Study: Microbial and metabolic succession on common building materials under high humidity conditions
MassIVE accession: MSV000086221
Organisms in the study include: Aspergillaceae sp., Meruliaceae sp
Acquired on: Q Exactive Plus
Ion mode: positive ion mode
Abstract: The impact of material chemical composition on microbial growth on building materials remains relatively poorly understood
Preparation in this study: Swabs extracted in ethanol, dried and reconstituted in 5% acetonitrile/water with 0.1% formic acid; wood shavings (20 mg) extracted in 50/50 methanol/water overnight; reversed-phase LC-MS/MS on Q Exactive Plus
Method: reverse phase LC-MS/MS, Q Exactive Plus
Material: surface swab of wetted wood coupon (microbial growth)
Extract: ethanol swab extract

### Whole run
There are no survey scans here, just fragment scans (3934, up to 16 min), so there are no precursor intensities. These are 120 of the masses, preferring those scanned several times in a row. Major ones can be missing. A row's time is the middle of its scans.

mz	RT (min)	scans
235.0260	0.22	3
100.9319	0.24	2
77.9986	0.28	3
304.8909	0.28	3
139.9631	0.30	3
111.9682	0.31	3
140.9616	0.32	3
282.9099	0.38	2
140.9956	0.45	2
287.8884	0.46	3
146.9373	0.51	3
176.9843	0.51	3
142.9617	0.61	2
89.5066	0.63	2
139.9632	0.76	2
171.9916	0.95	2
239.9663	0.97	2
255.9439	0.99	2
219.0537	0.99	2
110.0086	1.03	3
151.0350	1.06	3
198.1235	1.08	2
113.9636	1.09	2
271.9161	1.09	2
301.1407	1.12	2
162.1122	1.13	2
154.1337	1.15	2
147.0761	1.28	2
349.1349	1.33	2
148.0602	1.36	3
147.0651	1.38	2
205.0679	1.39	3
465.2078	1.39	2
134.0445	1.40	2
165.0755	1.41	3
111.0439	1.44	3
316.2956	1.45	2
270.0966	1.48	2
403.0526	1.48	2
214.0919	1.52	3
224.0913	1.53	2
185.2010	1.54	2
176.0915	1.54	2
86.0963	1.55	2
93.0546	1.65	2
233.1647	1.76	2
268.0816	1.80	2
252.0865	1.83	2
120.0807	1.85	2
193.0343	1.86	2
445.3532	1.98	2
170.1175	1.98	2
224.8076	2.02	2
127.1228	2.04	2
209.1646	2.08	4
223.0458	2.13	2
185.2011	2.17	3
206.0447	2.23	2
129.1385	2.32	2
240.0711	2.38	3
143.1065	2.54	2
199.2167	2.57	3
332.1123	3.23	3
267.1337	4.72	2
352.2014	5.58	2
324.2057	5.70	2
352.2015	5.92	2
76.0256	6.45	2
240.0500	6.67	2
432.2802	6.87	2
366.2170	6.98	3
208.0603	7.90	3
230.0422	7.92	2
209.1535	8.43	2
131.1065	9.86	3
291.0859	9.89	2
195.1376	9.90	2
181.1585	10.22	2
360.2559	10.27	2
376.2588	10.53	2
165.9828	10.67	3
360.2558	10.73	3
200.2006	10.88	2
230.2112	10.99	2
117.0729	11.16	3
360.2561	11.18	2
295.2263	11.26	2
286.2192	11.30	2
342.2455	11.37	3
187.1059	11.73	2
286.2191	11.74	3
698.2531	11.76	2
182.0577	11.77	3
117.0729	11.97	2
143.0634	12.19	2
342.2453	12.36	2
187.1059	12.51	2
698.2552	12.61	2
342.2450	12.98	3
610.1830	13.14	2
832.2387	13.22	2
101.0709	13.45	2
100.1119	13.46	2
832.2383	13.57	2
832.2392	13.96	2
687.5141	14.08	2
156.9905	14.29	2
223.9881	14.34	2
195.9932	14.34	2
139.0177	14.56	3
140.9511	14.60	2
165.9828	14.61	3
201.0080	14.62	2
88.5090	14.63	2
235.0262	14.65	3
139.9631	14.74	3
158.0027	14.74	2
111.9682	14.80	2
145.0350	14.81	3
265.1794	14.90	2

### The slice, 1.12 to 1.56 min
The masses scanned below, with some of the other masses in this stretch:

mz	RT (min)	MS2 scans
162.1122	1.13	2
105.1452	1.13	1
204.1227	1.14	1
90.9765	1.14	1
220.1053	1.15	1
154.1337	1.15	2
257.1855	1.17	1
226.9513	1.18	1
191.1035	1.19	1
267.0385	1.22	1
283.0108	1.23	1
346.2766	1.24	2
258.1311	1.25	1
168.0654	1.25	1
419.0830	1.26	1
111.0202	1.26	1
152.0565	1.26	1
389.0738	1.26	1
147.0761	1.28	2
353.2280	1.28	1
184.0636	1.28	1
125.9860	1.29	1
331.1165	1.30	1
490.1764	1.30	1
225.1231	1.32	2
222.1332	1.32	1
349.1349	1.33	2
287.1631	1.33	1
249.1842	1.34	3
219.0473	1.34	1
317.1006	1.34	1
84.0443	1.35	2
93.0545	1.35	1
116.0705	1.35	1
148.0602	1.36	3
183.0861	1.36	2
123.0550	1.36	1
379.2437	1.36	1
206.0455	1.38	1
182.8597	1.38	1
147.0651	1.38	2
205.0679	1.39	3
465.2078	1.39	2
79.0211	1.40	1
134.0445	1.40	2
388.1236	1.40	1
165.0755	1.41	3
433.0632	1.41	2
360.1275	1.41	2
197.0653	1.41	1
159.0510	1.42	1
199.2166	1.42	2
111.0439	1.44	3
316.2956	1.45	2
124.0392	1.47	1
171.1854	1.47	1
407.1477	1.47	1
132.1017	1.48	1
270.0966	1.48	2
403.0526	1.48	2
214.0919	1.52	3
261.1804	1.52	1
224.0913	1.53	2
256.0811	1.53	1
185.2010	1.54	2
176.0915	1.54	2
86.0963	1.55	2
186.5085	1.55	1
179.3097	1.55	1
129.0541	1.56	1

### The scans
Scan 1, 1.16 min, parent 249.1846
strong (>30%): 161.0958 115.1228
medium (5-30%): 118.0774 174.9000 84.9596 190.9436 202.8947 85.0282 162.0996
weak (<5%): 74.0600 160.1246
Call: C16H25O2+; most likely C16H24O2 as [M+H]+. No structure assigned.
Peak assignments:
85.0282 C4H5O2+
118.0774 C9H10+•
161.0958 C11H13O+

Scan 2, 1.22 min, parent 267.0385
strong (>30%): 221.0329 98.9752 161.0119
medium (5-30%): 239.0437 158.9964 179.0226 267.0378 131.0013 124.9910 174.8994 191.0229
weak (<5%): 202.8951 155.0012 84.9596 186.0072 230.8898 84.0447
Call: Likely calcium adduct ion: CaC7H15O8+.

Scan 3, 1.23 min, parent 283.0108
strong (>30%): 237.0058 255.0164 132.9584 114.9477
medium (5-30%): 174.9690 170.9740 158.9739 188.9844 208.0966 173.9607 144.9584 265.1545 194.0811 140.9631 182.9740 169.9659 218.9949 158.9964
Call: Likely inorganic or metal-containing ion.

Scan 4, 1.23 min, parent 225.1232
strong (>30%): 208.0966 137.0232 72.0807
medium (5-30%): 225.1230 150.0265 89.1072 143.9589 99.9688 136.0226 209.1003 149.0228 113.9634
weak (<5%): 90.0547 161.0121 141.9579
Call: C11H17N2O3+; most likely C11H16N2O3 as [M+H]+. No structure assigned. Likely class: Benzene and substituted derivatives.
Peak assignments:
72.0807 C4H10N+
89.1072 C4H13N2+
90.0547 C3H8NO2+
137.0232 C7H5O3+
208.0966 C11H14NO3+
225.1230 C11H17N2O3+ precursor
Chance of each structure for C11H16N2O3 [M+H]+:
N-(4-aminobutyl)-2,5-dihydroxybenzamide, NCCCCNC(=O)c1cc(O)ccc1O (46%)
Aminochelin, NCCCCNC(=O)c1cccc(O)c1O (10%)
N-(1-aminobutyl)-2,3-dihydroxybenzamide, CCCC(N)NC(=O)c1cccc(O)c1O (7%)
other (37%)

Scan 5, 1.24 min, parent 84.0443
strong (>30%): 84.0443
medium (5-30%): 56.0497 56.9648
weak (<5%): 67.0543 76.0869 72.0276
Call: Ion formula C4H6NO+; adduct and structure open. May be an in-source fragment.
Peak assignments:
56.0497 C3H6N+
84.0443 C4H6NO+ precursor

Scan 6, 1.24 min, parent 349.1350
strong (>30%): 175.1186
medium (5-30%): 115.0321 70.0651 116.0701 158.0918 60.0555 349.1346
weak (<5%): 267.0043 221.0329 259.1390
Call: C12H21N4O8+; most likely C12H20N4O8 as [M+H]+. No structure assigned. Likely class: Carboxylic acids and derivatives.
Peak assignments:
70.0651 C4H8N+
116.0701 C5H10NO2+
158.0918 C6H12N3O2+
175.1186 C6H15N4O2+
349.1346 C12H21N4O8+ precursor
Chance of each structure for C12H20N4O8 [M+H]+:
NC(N)=NCCCC(N)C(=O)OC(=O)CC(O)(CC(=O)O)C(=O)O (17%)
NC(N)=NCCCC(N)C(=O)OC(CC(=O)O)(CC(=O)O)C(=O)O (6%)
N2-(2-Carboxymethyl-2-hydroxysuccinoyl)arginine, COC(=O)C(O)(CC(=O)O)C(=O)NC(CCCNC(=N)N)C(=O)O (5%)
other (72%)

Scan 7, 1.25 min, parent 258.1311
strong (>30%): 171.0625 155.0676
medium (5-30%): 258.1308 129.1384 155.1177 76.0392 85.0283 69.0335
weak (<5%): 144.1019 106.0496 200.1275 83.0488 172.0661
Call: Low-mass fragments fit 155.1177 C8H15N2O+, 76.0392 C2H6NO2+. No formula scored well. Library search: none.

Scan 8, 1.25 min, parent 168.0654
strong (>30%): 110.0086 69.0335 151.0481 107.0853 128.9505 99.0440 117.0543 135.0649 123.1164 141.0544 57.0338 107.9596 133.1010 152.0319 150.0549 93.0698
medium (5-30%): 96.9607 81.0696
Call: C8H10NO3+; most likely C8H9NO3 as [M+H]+. No structure assigned. Much of the strong signal is not assigned to this ion.

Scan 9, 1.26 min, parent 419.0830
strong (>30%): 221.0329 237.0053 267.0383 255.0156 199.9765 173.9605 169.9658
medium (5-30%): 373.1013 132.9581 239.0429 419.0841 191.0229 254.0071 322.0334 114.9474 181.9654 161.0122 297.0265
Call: Likely iron adduct ion: FeC12H27O12+. This scan alone may not settle the call.

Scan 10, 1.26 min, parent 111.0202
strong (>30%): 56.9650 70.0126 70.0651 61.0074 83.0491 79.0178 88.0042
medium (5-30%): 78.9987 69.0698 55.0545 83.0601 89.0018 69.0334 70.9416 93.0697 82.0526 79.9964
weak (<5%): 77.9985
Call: No formula scored well. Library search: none.

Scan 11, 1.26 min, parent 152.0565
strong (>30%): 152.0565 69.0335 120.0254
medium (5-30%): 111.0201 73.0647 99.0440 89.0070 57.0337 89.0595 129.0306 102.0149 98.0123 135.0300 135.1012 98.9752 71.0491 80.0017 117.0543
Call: Ion formula probably C5H6N5O+.

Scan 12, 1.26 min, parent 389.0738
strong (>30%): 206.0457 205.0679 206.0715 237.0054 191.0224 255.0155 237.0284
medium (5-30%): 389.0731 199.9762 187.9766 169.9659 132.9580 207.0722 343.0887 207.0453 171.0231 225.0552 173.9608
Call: No formula scored well. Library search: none.

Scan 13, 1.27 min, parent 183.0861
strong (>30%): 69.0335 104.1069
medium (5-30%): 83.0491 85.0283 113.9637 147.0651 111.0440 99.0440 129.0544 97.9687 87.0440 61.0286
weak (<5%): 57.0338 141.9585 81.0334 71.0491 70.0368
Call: [M+H]+ of C6H14O6; probably Mannitol, OCC(O)C(O)C(O)C(O)CO or a near isomer. Likely class: Organooxygen compounds.
Peak assignments:
57.0338 C3H5O+
61.0286 C2H5O2+
69.0335 C4H5O+
81.0334 C5H5O+
83.0491 C5H7O+
85.0283 C4H5O2+
87.0440 C4H7O2+
99.0440 C5H7O2+
111.0440 C6H7O2+
129.0544 C6H9O3+
147.0651 C6H11O4+

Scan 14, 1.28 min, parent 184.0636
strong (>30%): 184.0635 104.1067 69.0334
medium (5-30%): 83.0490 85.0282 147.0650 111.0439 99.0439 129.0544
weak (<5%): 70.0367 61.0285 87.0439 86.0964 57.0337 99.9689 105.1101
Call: Ion formula probably C5H14NO4S+.
Peak assignments:
61.0285 C2H5O2+
69.0334 C4H5O+
83.0490 C5H7O+
85.0282 C4H5O2+
87.0439 C4H7O2+
99.0439 C5H7O2+
104.1067 C5H14NO+
184.0635 C5H14NO4S+ precursor

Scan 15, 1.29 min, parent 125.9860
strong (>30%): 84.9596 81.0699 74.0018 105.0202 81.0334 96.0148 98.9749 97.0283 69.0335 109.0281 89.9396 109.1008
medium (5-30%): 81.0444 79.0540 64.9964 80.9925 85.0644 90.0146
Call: Mass differences fit HCN to 98.9749. No formula scored well. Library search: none.

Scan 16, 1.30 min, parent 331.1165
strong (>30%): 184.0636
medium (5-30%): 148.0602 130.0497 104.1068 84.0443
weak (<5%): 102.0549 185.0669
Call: Low-mass fragments fit 148.0602 C5H10NO4+, 130.0497 C5H8NO3+, 104.1068 C5H14NO+, 84.0443 C4H6NO+. Often a marker: 104.1068 (choline); isomers are possible. Tentative formulas, best first: C13H20ClN4O4+, score 0.14. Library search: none.

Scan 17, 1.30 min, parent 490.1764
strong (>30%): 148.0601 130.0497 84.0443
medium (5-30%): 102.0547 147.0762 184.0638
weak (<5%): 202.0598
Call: Likely magnesium adduct ion: MgC17H30N4O11+.

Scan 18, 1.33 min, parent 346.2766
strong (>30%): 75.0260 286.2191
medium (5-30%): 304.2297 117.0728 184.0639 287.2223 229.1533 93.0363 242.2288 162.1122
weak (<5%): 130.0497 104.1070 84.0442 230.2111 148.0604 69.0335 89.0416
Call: Mass differences fit C3H6 to 304.2297. Tentative formulas, best first: C19H40NO2S+, score 0.09. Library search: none.

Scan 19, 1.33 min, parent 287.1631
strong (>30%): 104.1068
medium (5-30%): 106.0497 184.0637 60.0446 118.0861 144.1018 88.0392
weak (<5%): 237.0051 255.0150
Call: Low-mass fragments fit 104.1068 C5H14NO+, 60.0446 C2H6NO+. Often a marker: 104.1068 (choline); isomers are possible. No formula scored well. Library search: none.

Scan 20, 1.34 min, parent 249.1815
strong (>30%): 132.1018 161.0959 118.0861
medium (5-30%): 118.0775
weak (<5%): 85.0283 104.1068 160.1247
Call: Low-mass fragments fit 132.1018 C6H14NO2+, 118.0861 C5H12NO2+. No formula scored well. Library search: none.

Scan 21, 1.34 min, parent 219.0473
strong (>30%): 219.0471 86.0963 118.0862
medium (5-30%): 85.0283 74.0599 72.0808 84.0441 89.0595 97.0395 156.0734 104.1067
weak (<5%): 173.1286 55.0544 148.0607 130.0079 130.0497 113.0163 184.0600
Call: Low-mass fragments fit 97.0395 C4H5N2O+, 89.0595 C4H9O2+, 84.0441 C4H6NO+, 55.0544 C4H7+. Often a marker: 89.0595 (polyethylene glycol unit), 84.0441 (glutamate or glutamine fragment); isomers are possible. No formula scored well. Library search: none.

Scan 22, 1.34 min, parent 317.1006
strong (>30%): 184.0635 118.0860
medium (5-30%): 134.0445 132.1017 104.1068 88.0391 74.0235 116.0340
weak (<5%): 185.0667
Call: Low-mass fragments fit 132.1017 C6H14NO2+, 118.0860 C5H12NO2+, 116.0340 C4H6NO3+, 104.1068 C5H14NO+, 88.0391 C3H6NO2+, 74.0235 C2H4NO2+. Often a marker: 104.1068 (choline); isomers are possible. Tentative formulas, best first: C12H18ClN4O4+, score 0.11. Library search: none.

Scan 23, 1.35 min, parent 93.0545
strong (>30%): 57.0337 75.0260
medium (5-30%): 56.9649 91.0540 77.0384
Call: Tentatively Glycerol, OCC(O)CO (C3H8O3, [M+H]+). Likely class: Organooxygen compounds. This scan alone may not settle the call.
Peak assignments:
57.0337 C3H5O+
Chance of each structure for C3H8O3 [M+H]+:
Glycerol, OCC(O)CO (63%)
propane-1,1,2-triol, CC(O)C(O)O (7%)
propane-1,2,2-triol, CC(O)(O)CO (3%)
other (27%)

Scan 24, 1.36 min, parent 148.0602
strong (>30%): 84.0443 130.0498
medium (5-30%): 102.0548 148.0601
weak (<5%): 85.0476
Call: Level 2: glutamic acid | C5H9NO4 | [M+H]+ | NC(CCC(=O)O)C(=O)O. Belongs to Organic acids and derivatives > Carboxylic acids and derivatives.
Peak assignments:
84.0443 C4H6NO+
102.0548 C4H8NO2+
130.0498 C5H8NO3+
148.0601 C5H10NO4+ precursor

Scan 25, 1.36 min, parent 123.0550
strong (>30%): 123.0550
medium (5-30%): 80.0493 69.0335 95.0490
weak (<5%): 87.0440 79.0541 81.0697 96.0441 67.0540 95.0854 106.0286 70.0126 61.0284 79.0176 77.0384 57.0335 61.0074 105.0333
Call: [M+H]+ of C6H6N2O, probably Nicotinamide, NC(=O)c1cccnc1. Likely class: Pyridines and derivatives.
Peak assignments:
57.0335 C3H5O+
67.0540 C5H7+
69.0335 C4H5O+
79.0176 C5H3O+
80.0493 C5H6N+
96.0441 C5H6NO+
106.0286 C6H4NO+
123.0550 C6H7N2O+ precursor
Chance of each structure for C6H6N2O [M+H]+:
Nicotinamide, NC(=O)c1cccnc1 (71%)
Isonicotinamide, NC(=O)c1ccncc1 (17%)
other (12%)

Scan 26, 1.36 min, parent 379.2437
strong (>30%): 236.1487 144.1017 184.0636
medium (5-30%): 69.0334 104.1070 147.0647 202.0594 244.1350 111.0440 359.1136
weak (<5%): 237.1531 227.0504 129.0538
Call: Low-mass fragments fit 144.1017 C7H14NO2+, 111.0440 C6H7O2+, 104.1070 C5H14NO+, 69.0334 C4H5O+. Often a marker: 104.1070 (choline); isomers are possible. No formula scored well. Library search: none.

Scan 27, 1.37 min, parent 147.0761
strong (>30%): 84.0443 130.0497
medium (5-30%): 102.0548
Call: Glutamine, C5H10N2O3, [M+H]+, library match (level 2). SMILES N=C(O)CCC(N)C(=O)O. Class: Carboxylic acids and derivatives.
Peak assignments:
84.0443 C4H6NO+
102.0548 C4H8NO2+
130.0497 C5H8NO3+

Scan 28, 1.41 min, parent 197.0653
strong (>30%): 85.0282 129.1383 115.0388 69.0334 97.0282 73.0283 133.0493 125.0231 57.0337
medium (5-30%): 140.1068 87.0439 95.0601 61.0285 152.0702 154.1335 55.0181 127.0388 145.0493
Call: [M+H]+ of C6H12O7; probably Gluconic acid, O=C(O)C(O)C(O)C(O)C(O)CO or a near isomer. Likely class: Organooxygen compounds.
Peak assignments:
55.0181 C3H3O+
57.0337 C3H5O+
61.0285 C2H5O2+
69.0334 C4H5O+
73.0283 C3H5O2+
85.0282 C4H5O2+
87.0439 C4H7O2+
97.0282 C5H5O2+
115.0388 C5H7O3+
125.0231 C6H5O3+
133.0493 C5H9O4+

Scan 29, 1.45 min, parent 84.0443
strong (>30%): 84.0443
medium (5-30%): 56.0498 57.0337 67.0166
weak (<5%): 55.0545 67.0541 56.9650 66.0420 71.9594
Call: C4H6NO+; most likely C4H5NO as [M+H]+. No structure assigned.
Peak assignments:
56.0498 C3H6N+
57.0337 C3H5O+
84.0443 C4H6NO+ precursor

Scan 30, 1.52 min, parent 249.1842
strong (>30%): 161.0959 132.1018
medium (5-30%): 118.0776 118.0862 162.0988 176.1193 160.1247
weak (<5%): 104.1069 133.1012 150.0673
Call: C16H25O2+; most likely C16H24O2 as [M+H]+. No structure assigned.
Peak assignments:
118.0776 C9H10+•
133.1012 C10H13+
161.0959 C11H13O+

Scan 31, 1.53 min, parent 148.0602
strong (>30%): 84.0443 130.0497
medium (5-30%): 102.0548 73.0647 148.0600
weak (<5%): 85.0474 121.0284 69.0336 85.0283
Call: [M+H]+ of glutamic acid (C5H9NO4); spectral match. C(=O)(O)CCC(N)C(=O)O. Compound class: Carboxylic acids and derivatives.
Peak assignments:
84.0443 C4H6NO+
85.0283 C4H5O2+
102.0548 C4H8NO2+
130.0497 C5H8NO3+
148.0600 C5H10NO4+ precursor

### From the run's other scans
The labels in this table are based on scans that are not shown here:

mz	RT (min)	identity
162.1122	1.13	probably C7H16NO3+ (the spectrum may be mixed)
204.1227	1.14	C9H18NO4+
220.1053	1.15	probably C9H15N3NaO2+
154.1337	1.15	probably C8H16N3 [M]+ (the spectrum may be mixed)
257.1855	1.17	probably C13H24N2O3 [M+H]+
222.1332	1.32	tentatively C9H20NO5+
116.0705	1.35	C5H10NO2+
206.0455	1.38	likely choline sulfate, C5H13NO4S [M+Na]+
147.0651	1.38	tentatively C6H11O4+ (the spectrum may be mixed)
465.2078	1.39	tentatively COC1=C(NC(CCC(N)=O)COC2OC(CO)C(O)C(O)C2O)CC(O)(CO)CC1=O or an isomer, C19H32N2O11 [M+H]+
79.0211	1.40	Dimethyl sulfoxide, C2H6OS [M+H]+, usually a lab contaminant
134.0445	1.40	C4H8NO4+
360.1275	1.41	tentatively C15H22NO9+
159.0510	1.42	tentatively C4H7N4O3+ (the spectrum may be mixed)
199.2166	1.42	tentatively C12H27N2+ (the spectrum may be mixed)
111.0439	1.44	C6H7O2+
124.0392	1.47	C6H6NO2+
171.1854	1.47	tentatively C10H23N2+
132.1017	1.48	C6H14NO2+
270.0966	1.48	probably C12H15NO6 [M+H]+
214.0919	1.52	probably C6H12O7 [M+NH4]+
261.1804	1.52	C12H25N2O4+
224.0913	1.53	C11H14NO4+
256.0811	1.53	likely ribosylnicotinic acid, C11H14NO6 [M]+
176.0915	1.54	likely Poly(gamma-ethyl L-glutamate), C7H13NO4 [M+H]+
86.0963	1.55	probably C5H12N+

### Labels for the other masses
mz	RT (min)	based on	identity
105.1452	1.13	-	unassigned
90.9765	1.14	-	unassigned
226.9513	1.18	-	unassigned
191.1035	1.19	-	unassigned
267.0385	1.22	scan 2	probably a calcium adduct ion
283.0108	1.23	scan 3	probably an inorganic or metal-containing ion
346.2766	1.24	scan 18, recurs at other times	unassigned (perhaps background, or a peak's tail)
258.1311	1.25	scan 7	unassigned
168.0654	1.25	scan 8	probably C8H9NO3 [M+H]+ (the spectrum may be mixed)
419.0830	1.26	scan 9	probably an iron adduct ion
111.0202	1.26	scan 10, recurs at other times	unassigned (perhaps background, or a peak's tail)
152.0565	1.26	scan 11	tentatively C5H6N5O+
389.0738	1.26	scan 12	unassigned
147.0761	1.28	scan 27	putatively Glutamine, C5H10N2O3 [M+H]+
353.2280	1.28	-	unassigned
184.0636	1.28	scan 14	tentatively C5H14NO4S+
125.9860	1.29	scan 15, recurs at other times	unassigned (perhaps background, or a peak's tail)
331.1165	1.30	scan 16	unassigned
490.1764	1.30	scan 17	probably a magnesium adduct ion
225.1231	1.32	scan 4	probably C11H16N2O3 [M+H]+
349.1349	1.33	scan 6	probably C12H20N4O8 [M+H]+
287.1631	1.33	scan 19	unassigned
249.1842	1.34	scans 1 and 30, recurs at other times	probably C16H24O2 [M+H]+ (perhaps background, or a peak's tail)
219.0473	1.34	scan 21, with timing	probably [M+Na]+ of the molecule that gives 197.0653 (likely Gluconic acid or an isomer)
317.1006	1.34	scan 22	unassigned
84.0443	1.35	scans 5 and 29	probably C4H5NO [M+H]+
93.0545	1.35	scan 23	tentatively Glycerol, C3H8O3 [M+H]+
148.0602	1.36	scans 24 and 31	putatively glutamic acid, C5H9NO4 [M+H]+
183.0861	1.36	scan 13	likely Mannitol or an isomer, C6H14O6 [M+H]+
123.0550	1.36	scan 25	likely Nicotinamide, C6H6N2O [M+H]+
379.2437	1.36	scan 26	unassigned
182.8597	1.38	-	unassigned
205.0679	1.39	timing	probably [M+Na]+ of the molecule that gives 183.0861 (likely Mannitol or an isomer)
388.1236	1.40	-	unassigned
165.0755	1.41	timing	probably [M+H-H2O]+ of the molecule that gives 183.0861 (likely Mannitol or an isomer)
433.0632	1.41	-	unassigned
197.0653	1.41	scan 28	likely Gluconic acid or an isomer, C6H12O7 [M+H]+
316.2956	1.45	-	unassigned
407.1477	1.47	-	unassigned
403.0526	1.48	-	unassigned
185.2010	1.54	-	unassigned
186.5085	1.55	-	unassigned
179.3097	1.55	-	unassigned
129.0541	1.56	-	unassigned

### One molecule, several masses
- At 1.36 min, 3 masses probably come from one molecule, likely Mannitol or an isomer (C6H14O6): 183.0861 [M+H]+, 205.0679 [M+Na]+ and 165.0755 [M+H-H2O]+.
- At 1.41 min, 2 masses probably come from one molecule, likely Gluconic acid or an isomer (C6H12O7): 197.0653 [M+H]+ and 219.0473 [M+Na]+.